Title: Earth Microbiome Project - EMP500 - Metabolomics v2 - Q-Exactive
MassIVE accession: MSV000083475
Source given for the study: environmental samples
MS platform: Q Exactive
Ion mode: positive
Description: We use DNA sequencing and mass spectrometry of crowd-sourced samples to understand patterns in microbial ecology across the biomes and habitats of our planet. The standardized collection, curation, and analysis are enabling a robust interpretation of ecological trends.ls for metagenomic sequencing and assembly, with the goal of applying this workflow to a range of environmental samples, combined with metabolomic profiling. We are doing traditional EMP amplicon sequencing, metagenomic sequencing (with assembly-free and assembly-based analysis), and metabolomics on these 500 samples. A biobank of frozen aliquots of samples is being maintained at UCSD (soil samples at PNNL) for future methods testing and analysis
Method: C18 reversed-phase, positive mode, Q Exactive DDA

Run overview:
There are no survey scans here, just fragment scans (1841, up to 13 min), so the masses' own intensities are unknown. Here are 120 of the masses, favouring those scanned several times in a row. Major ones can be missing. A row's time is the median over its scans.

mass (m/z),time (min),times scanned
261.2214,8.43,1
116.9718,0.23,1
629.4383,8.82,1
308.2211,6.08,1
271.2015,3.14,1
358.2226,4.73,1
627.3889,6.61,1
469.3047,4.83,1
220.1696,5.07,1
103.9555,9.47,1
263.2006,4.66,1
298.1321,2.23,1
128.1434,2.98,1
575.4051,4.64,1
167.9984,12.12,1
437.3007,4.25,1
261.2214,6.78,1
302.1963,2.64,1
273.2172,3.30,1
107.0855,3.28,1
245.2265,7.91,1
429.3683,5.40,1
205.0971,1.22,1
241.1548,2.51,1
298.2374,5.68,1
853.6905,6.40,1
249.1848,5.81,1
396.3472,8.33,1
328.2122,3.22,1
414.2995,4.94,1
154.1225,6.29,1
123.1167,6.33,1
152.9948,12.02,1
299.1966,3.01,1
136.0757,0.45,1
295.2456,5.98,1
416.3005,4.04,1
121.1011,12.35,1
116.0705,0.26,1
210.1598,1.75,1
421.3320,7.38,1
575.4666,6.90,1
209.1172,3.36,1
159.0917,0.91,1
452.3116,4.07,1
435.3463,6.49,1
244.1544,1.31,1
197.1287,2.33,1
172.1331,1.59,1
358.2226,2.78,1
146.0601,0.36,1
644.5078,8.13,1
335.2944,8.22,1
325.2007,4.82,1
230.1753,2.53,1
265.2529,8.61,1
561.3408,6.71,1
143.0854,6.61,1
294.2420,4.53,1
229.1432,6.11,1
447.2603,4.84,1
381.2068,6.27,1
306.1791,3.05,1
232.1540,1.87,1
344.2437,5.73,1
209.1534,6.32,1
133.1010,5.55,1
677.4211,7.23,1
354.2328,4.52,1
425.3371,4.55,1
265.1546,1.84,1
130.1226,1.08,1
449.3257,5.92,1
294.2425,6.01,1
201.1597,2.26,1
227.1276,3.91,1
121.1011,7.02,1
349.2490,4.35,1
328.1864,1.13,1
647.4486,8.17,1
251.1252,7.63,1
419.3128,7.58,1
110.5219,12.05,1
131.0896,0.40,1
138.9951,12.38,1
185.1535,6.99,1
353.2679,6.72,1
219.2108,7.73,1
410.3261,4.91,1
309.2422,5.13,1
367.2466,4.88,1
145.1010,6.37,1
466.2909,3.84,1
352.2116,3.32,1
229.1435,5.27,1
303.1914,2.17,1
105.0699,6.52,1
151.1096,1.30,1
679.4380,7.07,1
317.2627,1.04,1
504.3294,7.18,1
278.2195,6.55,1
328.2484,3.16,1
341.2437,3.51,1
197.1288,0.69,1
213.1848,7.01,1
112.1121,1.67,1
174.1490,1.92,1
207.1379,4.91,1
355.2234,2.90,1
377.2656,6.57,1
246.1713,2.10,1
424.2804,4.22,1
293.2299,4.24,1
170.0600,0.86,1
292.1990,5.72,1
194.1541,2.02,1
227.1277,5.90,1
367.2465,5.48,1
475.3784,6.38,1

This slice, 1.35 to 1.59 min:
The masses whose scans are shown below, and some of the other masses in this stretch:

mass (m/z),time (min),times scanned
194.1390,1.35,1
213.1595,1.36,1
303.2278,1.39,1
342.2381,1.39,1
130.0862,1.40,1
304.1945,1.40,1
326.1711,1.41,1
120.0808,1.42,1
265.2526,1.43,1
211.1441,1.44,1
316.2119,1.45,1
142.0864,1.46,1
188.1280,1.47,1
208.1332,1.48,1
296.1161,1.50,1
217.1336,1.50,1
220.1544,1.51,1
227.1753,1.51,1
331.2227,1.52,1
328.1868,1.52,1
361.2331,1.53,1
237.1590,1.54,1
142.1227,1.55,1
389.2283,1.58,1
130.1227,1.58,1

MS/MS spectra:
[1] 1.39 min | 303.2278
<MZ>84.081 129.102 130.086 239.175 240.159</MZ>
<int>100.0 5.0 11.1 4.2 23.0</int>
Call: Candidate ion formulas, none certain: C15H31N2O4+ 0.84. The first would be C15H30N2O4 as [M+H]+. Under C15H31N2O4+: fragments: 240.159 C13H22NO3+, 239.175 C13H23N2O2+, 130.086 C6H12NO2+, 129.102 C6H13N2O+, 84.081 C5H10N+. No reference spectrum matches.

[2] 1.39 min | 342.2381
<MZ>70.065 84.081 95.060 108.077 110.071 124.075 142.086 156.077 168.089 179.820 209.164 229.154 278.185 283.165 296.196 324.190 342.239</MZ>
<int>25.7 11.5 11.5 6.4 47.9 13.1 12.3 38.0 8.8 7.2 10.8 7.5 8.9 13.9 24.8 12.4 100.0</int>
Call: Best ion formula, uncertain: C17H32N3O4+.
Peak assignments:
  m/z 70.065 C4H8N+
  m/z 84.081 C5H10N+
  m/z 95.060 C5H7N2+
  m/z 110.071 C5H8N3+
  m/z 124.075 C7H10NO+
  m/z 142.086 C7H12NO2+
  m/z 156.077 C6H10N3O2+
  m/z 168.089 C8H12N2O2+•
  m/z 229.154 C11H21N2O3+
  m/z 278.185 C15H24N3O2+
  m/z 283.165 C14H23N2O4+ (C3H9N lost)
  m/z 296.196 C15H26N3O3+ (C2H6O lost)
  m/z 342.239 C17H32N3O4+ precursor

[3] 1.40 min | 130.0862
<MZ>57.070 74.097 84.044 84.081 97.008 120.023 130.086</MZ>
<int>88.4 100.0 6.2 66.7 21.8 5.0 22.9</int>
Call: Ion C6H12NO2+, likely [M+H]+ of C6H11NO2; structure open.
Peak assignments:
  m/z 57.070 C4H9+ (C2H3NO2 lost)
  m/z 74.097 C4H12N+ (C2O2 lost)
  m/z 84.044 C4H6NO+ (C2H6O lost)
  m/z 84.081 C5H10N+ (CH2O2 lost)
  m/z 130.086 C6H12NO2+ precursor

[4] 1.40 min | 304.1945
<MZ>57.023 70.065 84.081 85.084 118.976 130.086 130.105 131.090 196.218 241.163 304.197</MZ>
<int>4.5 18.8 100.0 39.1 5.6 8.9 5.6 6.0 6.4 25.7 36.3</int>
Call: Fragments with one fitting formula: 130.086 C6H12NO2+, 84.081 C5H10N+, 70.065 C4H8N+. No confident formula. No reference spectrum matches.

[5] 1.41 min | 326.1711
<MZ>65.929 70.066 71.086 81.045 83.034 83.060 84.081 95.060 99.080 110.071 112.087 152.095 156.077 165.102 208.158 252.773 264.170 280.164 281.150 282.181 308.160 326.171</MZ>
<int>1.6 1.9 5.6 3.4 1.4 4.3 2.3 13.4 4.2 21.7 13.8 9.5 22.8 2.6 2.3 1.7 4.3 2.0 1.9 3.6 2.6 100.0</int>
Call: Ion C15H24N3O5+, likely [M+H]+ of C15H23N3O5; structure open. Likely class: Carboxylic acids and derivatives.
Peak assignments:
  m/z 70.066 C4H8N+
  m/z 71.086 C5H11+
  m/z 81.045 C4H5N2+
  m/z 83.060 C4H7N2+
  m/z 84.081 C5H10N+
  m/z 95.060 C5H7N2+
  m/z 99.080 C6H11O+
  m/z 110.071 C5H8N3+
  m/z 112.087 C5H10N3+
  m/z 152.095 C8H12N2O+•
  m/z 156.077 C6H10N3O2+
  m/z 165.102 C9H13N2O+
  m/z 208.158 C12H20N2O+•
  m/z 264.170 C14H22N3O2+ (CH2O3 lost)
  m/z 281.150 C14H21N2O4+ (CH3NO lost)
  m/z 282.181 C14H24N3O3+ (CO2 lost)
  m/z 308.160 C15H22N3O4+ (H2O lost)
  m/z 326.171 C15H24N3O5+ precursor
Ranked candidates for C15H23N3O5 [M+H]+:
  O=C(O)CCCCCCCC(=O)NC(Cc1cnc[nH]1)C(=O)O (in silico) 0.18
  not listed 0.82

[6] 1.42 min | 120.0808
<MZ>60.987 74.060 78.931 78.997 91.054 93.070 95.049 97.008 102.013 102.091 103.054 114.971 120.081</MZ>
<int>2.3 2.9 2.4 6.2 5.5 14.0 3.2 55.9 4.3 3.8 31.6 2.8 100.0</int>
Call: The ion is C8H10N+.

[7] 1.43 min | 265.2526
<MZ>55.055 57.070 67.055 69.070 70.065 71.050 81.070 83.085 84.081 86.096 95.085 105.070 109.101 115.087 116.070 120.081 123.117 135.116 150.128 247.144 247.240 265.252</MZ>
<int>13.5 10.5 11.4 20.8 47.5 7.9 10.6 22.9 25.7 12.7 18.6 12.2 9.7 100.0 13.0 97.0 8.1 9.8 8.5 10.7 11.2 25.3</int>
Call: Fragments with one fitting formula: 135.116 C10H15+, 123.117 C9H15+, 109.101 C8H13+, 95.085 C7H11+, 83.085 C6H11+, 81.070 C6H9+, 71.050 C4H7O+, 69.070 C5H9+, 67.055 C5H7+, 57.070 C4H9+, 55.055 C4H7+. No confident formula. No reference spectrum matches.

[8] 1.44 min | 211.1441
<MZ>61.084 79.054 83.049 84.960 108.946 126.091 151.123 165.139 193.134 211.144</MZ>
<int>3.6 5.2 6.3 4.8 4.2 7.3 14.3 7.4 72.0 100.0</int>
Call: Tentatively 8-(1H-imidazol-5-yl)octanoic acid, O=C(O)CCCCCCCc1cnc[nH]1 (C11H18N2O2, [M+H]+).
Peak assignments:
  m/z 79.054 C6H7+
  m/z 83.049 C5H7O+
  m/z 126.091 C7H12NO+ (C4H7NO lost)
  m/z 151.123 C9H15N2+ (C2H4O2 lost)
  m/z 165.139 C10H17N2+ (CH2O2 lost)
  m/z 193.134 C11H17N2O+ (H2O lost)
  m/z 211.144 C11H19N2O2+ precursor
Ranked candidates for C11H18N2O2 [M+H]+:
  8-(1H-imidazol-5-yl)octanoic acid, O=C(O)CCCCCCCc1cnc[nH]1 0.51
  not listed 0.49

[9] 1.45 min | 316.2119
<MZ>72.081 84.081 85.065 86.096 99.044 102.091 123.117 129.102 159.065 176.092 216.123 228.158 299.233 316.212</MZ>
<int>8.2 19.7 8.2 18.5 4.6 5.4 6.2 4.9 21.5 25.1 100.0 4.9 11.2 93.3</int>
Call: Tentatively COC(=O)CCC(=O)OCCN1C(C)(C)CC(O)CC1(C)C (C16H29NO5, [M+H]+).
Peak assignments:
  m/z 72.081 C4H10N+
  m/z 84.081 C5H10N+
  m/z 85.065 C5H9O+
  m/z 86.096 C5H12N+
  m/z 99.044 C5H7O2+
  m/z 102.091 C5H12NO+
  m/z 123.117 C9H15+
  m/z 159.065 C7H11O4+
  m/z 176.092 C7H14NO4+
  m/z 216.123 C10H18NO4+
  m/z 228.158 C12H22NO3+ (C4H8O2 lost)
  m/z 316.212 C16H30NO5+ precursor
Ranked candidates for C16H29NO5 [M+H]+:
  COC(=O)CCC(=O)OCCN1C(C)(C)CC(O)CC1(C)C 0.62
  C=C(CC(=O)OC)OOCCN1C(C)(C)CC(O)CC1(C)C 0.06
  COC(=O)CCC(=O)OCCN1C(C)(C)CCC(O)C1(C)C 0.03
  not listed 0.29

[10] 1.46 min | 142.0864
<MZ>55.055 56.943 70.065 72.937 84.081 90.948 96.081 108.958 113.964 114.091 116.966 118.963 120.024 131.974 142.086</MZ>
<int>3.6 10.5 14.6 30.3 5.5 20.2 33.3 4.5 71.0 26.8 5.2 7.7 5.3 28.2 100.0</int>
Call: Best ion formula, uncertain: C7H12NO2+.

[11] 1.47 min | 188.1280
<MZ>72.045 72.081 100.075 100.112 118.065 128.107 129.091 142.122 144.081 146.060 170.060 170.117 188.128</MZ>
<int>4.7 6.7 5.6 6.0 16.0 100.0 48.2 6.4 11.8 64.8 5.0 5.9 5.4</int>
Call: Ion C9H18NO3+, likely [M+H]+ of C9H17NO3; structure open.
Peak assignments:
  m/z 72.045 C3H6NO+
  m/z 72.081 C4H10N+
  m/z 100.075 C5H10NO+ (C4H8O2 lost)
  m/z 100.112 C6H14N+ (C3H4O3 lost)
  m/z 118.065 C8H8N+
  m/z 128.107 C7H14NO+ (C2H4O2 lost)
  m/z 129.091 C7H13O2+ (C2H5NO lost)
  m/z 142.122 C8H16NO+ (CH2O2 lost)
  m/z 170.117 C9H16NO2+ (H2O lost)
  m/z 188.128 C9H18NO3+ precursor

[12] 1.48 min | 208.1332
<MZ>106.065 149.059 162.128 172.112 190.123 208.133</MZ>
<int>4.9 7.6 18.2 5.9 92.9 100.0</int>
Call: The ion is C12H18NO2+.
Peak assignments:
  m/z 106.065 C7H8N+
  m/z 149.059 C9H9O2+ (C3H9N lost)
  m/z 162.128 C11H16N+ (CH2O2 lost)
  m/z 172.112 C12H14N+ (2 H2O lost)
  m/z 190.123 C12H16NO+ (H2O lost)
  m/z 208.133 C12H18NO2+ precursor

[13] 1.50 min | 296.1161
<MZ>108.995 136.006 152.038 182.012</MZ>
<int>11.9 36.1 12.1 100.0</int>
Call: Ion C11H22NO6S+, likely [M+H]+ of C11H21NO6S; structure open. Likely class: Carboxylic acids and derivatives.
Peak assignments:
  m/z 108.995 C2H5O3S+
  m/z 136.006 C3H6NO3S+
  m/z 152.038 C4H10NO3S+
  m/z 182.012 C4H8NO5S+
Ranked candidates for C11H21NO6S [M+H]+:
  CCCCCC(=O)CC(NCCS(=O)(=O)O)C(=O)O (in silico) 0.19
  not listed 0.81

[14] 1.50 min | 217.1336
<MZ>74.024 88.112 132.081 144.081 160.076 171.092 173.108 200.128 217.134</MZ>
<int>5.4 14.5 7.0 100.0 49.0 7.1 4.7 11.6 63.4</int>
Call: The ion is C13H17N2O+.
Peak assignments:
  m/z 132.081 C9H10N+ (C4H7NO lost)
  m/z 144.081 C10H10N+ (C3H7NO lost)
  m/z 160.076 C10H10NO+ (C3H7N lost)
  m/z 171.092 C11H11N2+ (C2H6O lost)
  m/z 173.108 C11H13N2+ (C2H4O lost)
  m/z 217.134 C13H17N2O+ precursor

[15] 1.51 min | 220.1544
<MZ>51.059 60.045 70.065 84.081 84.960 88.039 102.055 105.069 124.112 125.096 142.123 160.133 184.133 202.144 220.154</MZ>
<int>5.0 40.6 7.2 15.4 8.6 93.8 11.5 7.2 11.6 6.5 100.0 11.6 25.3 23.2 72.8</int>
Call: The ion is C10H22NO4+.
Peak assignments:
  m/z 60.045 C2H6NO+
  m/z 70.065 C4H8N+
  m/z 84.081 C5H10N+
  m/z 88.039 C3H6NO2+
  m/z 102.055 C4H8NO2+
  m/z 105.069 C8H9+
  m/z 124.112 C8H14N+
  m/z 125.096 C8H13O+
  m/z 142.123 C8H16NO+ (C2H6O3 lost)
  m/z 160.133 C8H18NO2+ (C2H4O2 lost)
  m/z 184.133 C10H18NO2+ (2 H2O lost)
  m/z 202.144 C10H20NO3+ (H2O lost)
  m/z 220.154 C10H22NO4+ precursor

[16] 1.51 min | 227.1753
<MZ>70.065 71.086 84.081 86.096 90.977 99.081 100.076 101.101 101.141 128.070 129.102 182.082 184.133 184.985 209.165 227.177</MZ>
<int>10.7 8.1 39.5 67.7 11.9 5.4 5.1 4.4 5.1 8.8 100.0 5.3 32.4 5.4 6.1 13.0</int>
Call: The ion is C12H23N2O2+.
Peak assignments:
  m/z 70.065 C4H8N+
  m/z 71.086 C5H11+
  m/z 84.081 C5H10N+
  m/z 86.096 C5H12N+
  m/z 99.081 C6H11O+
  m/z 100.076 C5H10NO+
  m/z 128.070 C6H10NO2+ (C6H13N lost)
  m/z 129.102 C6H13N2O+ (C6H10O lost)
  m/z 184.133 C10H18NO2+ (C2H5N lost)
  m/z 209.165 C12H21N2O+ (H2O lost)
  m/z 227.177 C12H23N2O2+ precursor

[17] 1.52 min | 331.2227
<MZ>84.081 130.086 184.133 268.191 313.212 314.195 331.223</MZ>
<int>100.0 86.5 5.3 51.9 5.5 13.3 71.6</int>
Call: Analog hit: Lys-C8:0 | CCCCCCCC(=O)NC(CCCCN)C(=O)O | [M+H]+ | delta +58.0055 | +C2H2O2. That gives C16H30N2O5 ([M+H]+). The link is tentative.
Peak assignments:
  m/z 84.081 C5H10N+
  m/z 130.086 C6H12NO2+
  m/z 184.133 C10H18NO2+
  m/z 268.191 C15H26NO3+ (CH5NO2 lost)
  m/z 313.212 C16H29N2O4+ (H2O lost)
  m/z 314.195 C16H28NO5+ (NH3 lost)
  m/z 331.223 C16H31N2O5+ precursor

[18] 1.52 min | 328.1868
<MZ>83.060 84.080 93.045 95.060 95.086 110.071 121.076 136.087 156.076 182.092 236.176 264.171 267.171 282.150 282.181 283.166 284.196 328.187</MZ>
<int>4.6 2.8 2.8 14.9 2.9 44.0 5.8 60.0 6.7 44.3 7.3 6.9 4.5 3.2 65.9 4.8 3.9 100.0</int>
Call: Ion C15H26N3O5+, likely [M+H]+ of C15H25N3O5; structure open. Likely class: Carboxylic acids and derivatives.
Peak assignments:
  m/z 83.060 C4H7N2+
  m/z 84.080 C5H10N+
  m/z 93.045 C5H5N2+
  m/z 95.060 C5H7N2+
  m/z 95.086 C7H11+
  m/z 110.071 C5H8N3+
  m/z 121.076 C7H9N2+
  m/z 136.087 C7H10N3+
  m/z 156.076 C6H10N3O2+
  m/z 182.092 C8H12N3O2+
  m/z 236.176 C13H22N3O+ (C2H4O4 lost)
  m/z 264.171 C14H22N3O2+ (CH2O2 + H2O lost)
  m/z 267.171 C14H23N2O3+ (CH3NO2 lost)
  m/z 282.181 C14H24N3O3+ (CH2O2 lost)
  m/z 283.166 C14H23N2O4+ (CH3NO lost)
  m/z 284.196 C14H26N3O3+ (CO2 lost)
  m/z 328.187 C15H26N3O5+ precursor

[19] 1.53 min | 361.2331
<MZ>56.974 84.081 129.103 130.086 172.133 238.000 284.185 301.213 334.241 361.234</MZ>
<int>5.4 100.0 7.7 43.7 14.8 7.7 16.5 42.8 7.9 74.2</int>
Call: Ion C17H33N2O6+, likely [M+H]+ of C17H32N2O6; structure open. Likely class: Carboxylic acids and derivatives.
Peak assignments:
  m/z 84.081 C5H10N+
  m/z 129.103 C6H13N2O+
  m/z 130.086 C6H12NO2+
  m/z 172.133 C9H18NO2+
  m/z 284.185 C15H26NO4+ (C2H7NO2 lost)
  m/z 361.234 C17H33N2O6+ precursor

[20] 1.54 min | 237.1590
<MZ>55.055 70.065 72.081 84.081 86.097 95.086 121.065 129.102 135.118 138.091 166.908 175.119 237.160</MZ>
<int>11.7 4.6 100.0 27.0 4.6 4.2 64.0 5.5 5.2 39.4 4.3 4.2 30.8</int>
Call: Ion C13H21N2O2+, likely [M+H]+ of C13H20N2O2; structure open. Likely class: Carboxylic acids and derivatives.
Peak assignments:
  m/z 55.055 C4H7+
  m/z 70.065 C4H8N+
  m/z 72.081 C4H10N+
  m/z 84.081 C5H10N+
  m/z 86.097 C5H12N+
  m/z 95.086 C7H11+
  m/z 121.065 C8H9O+
  m/z 129.102 C6H13N2O+
  m/z 135.118 C10H15+
  m/z 138.091 C8H12NO+ (C5H9NO lost)
  m/z 237.160 C13H21N2O2+ precursor
Ranked candidates for C13H20N2O2 [M+H]+:
  2-amino-N-[2-(4-hydroxyphenyl)ethyl]-3-methylbutanamide, CC(C)C(N)C(=O)NCCc1ccc(O)cc1 (in silico) 0.20
  not listed 0.80

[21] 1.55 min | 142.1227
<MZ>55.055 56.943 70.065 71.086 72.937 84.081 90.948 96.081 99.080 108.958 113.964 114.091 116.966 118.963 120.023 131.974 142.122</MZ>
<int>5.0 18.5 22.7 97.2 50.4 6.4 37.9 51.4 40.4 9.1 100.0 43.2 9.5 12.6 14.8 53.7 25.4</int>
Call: Best ion formula, uncertain: C8H16NO+. May be an in-source fragment.

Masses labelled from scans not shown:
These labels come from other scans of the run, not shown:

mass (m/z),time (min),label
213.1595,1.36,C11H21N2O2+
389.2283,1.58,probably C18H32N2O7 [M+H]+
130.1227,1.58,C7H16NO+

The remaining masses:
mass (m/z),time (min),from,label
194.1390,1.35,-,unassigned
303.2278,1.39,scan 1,unassigned
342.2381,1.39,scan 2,tentatively C17H32N3O4+
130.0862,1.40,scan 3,probably C6H11NO2 [M+H]+
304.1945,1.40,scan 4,unassigned
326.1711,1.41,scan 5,probably C15H23N3O5 [M+H]+
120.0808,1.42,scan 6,probably C8H10N+
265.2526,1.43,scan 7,unassigned
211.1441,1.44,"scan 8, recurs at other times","tentatively 8-(1H-imidazol-5-yl)octanoic acid, C11H18N2O2 [M+H]+ (perhaps background, or a peak's tail)"
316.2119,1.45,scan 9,"tentatively COC(=O)CCC(=O)OCCN1C(C)(C)CC(O)CC1(C)C, C16H29NO5 [M+H]+, usually a lab contaminant"
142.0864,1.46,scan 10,tentatively C7H12NO2+
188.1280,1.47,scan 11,probably C9H17NO3 [M+H]+
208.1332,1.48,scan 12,C12H18NO2+
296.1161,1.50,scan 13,probably C11H21NO6S [M+H]+
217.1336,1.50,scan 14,C13H17N2O+
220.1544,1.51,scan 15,C10H22NO4+
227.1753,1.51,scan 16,C12H23N2O2+
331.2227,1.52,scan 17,probably C16H30N2O5 [M+H]+
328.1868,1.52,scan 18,probably C15H25N3O5 [M+H]+
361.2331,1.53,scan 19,probably C17H32N2O6 [M+H]+
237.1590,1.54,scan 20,probably C13H20N2O2 [M+H]+
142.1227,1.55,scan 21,tentatively C8H16NO+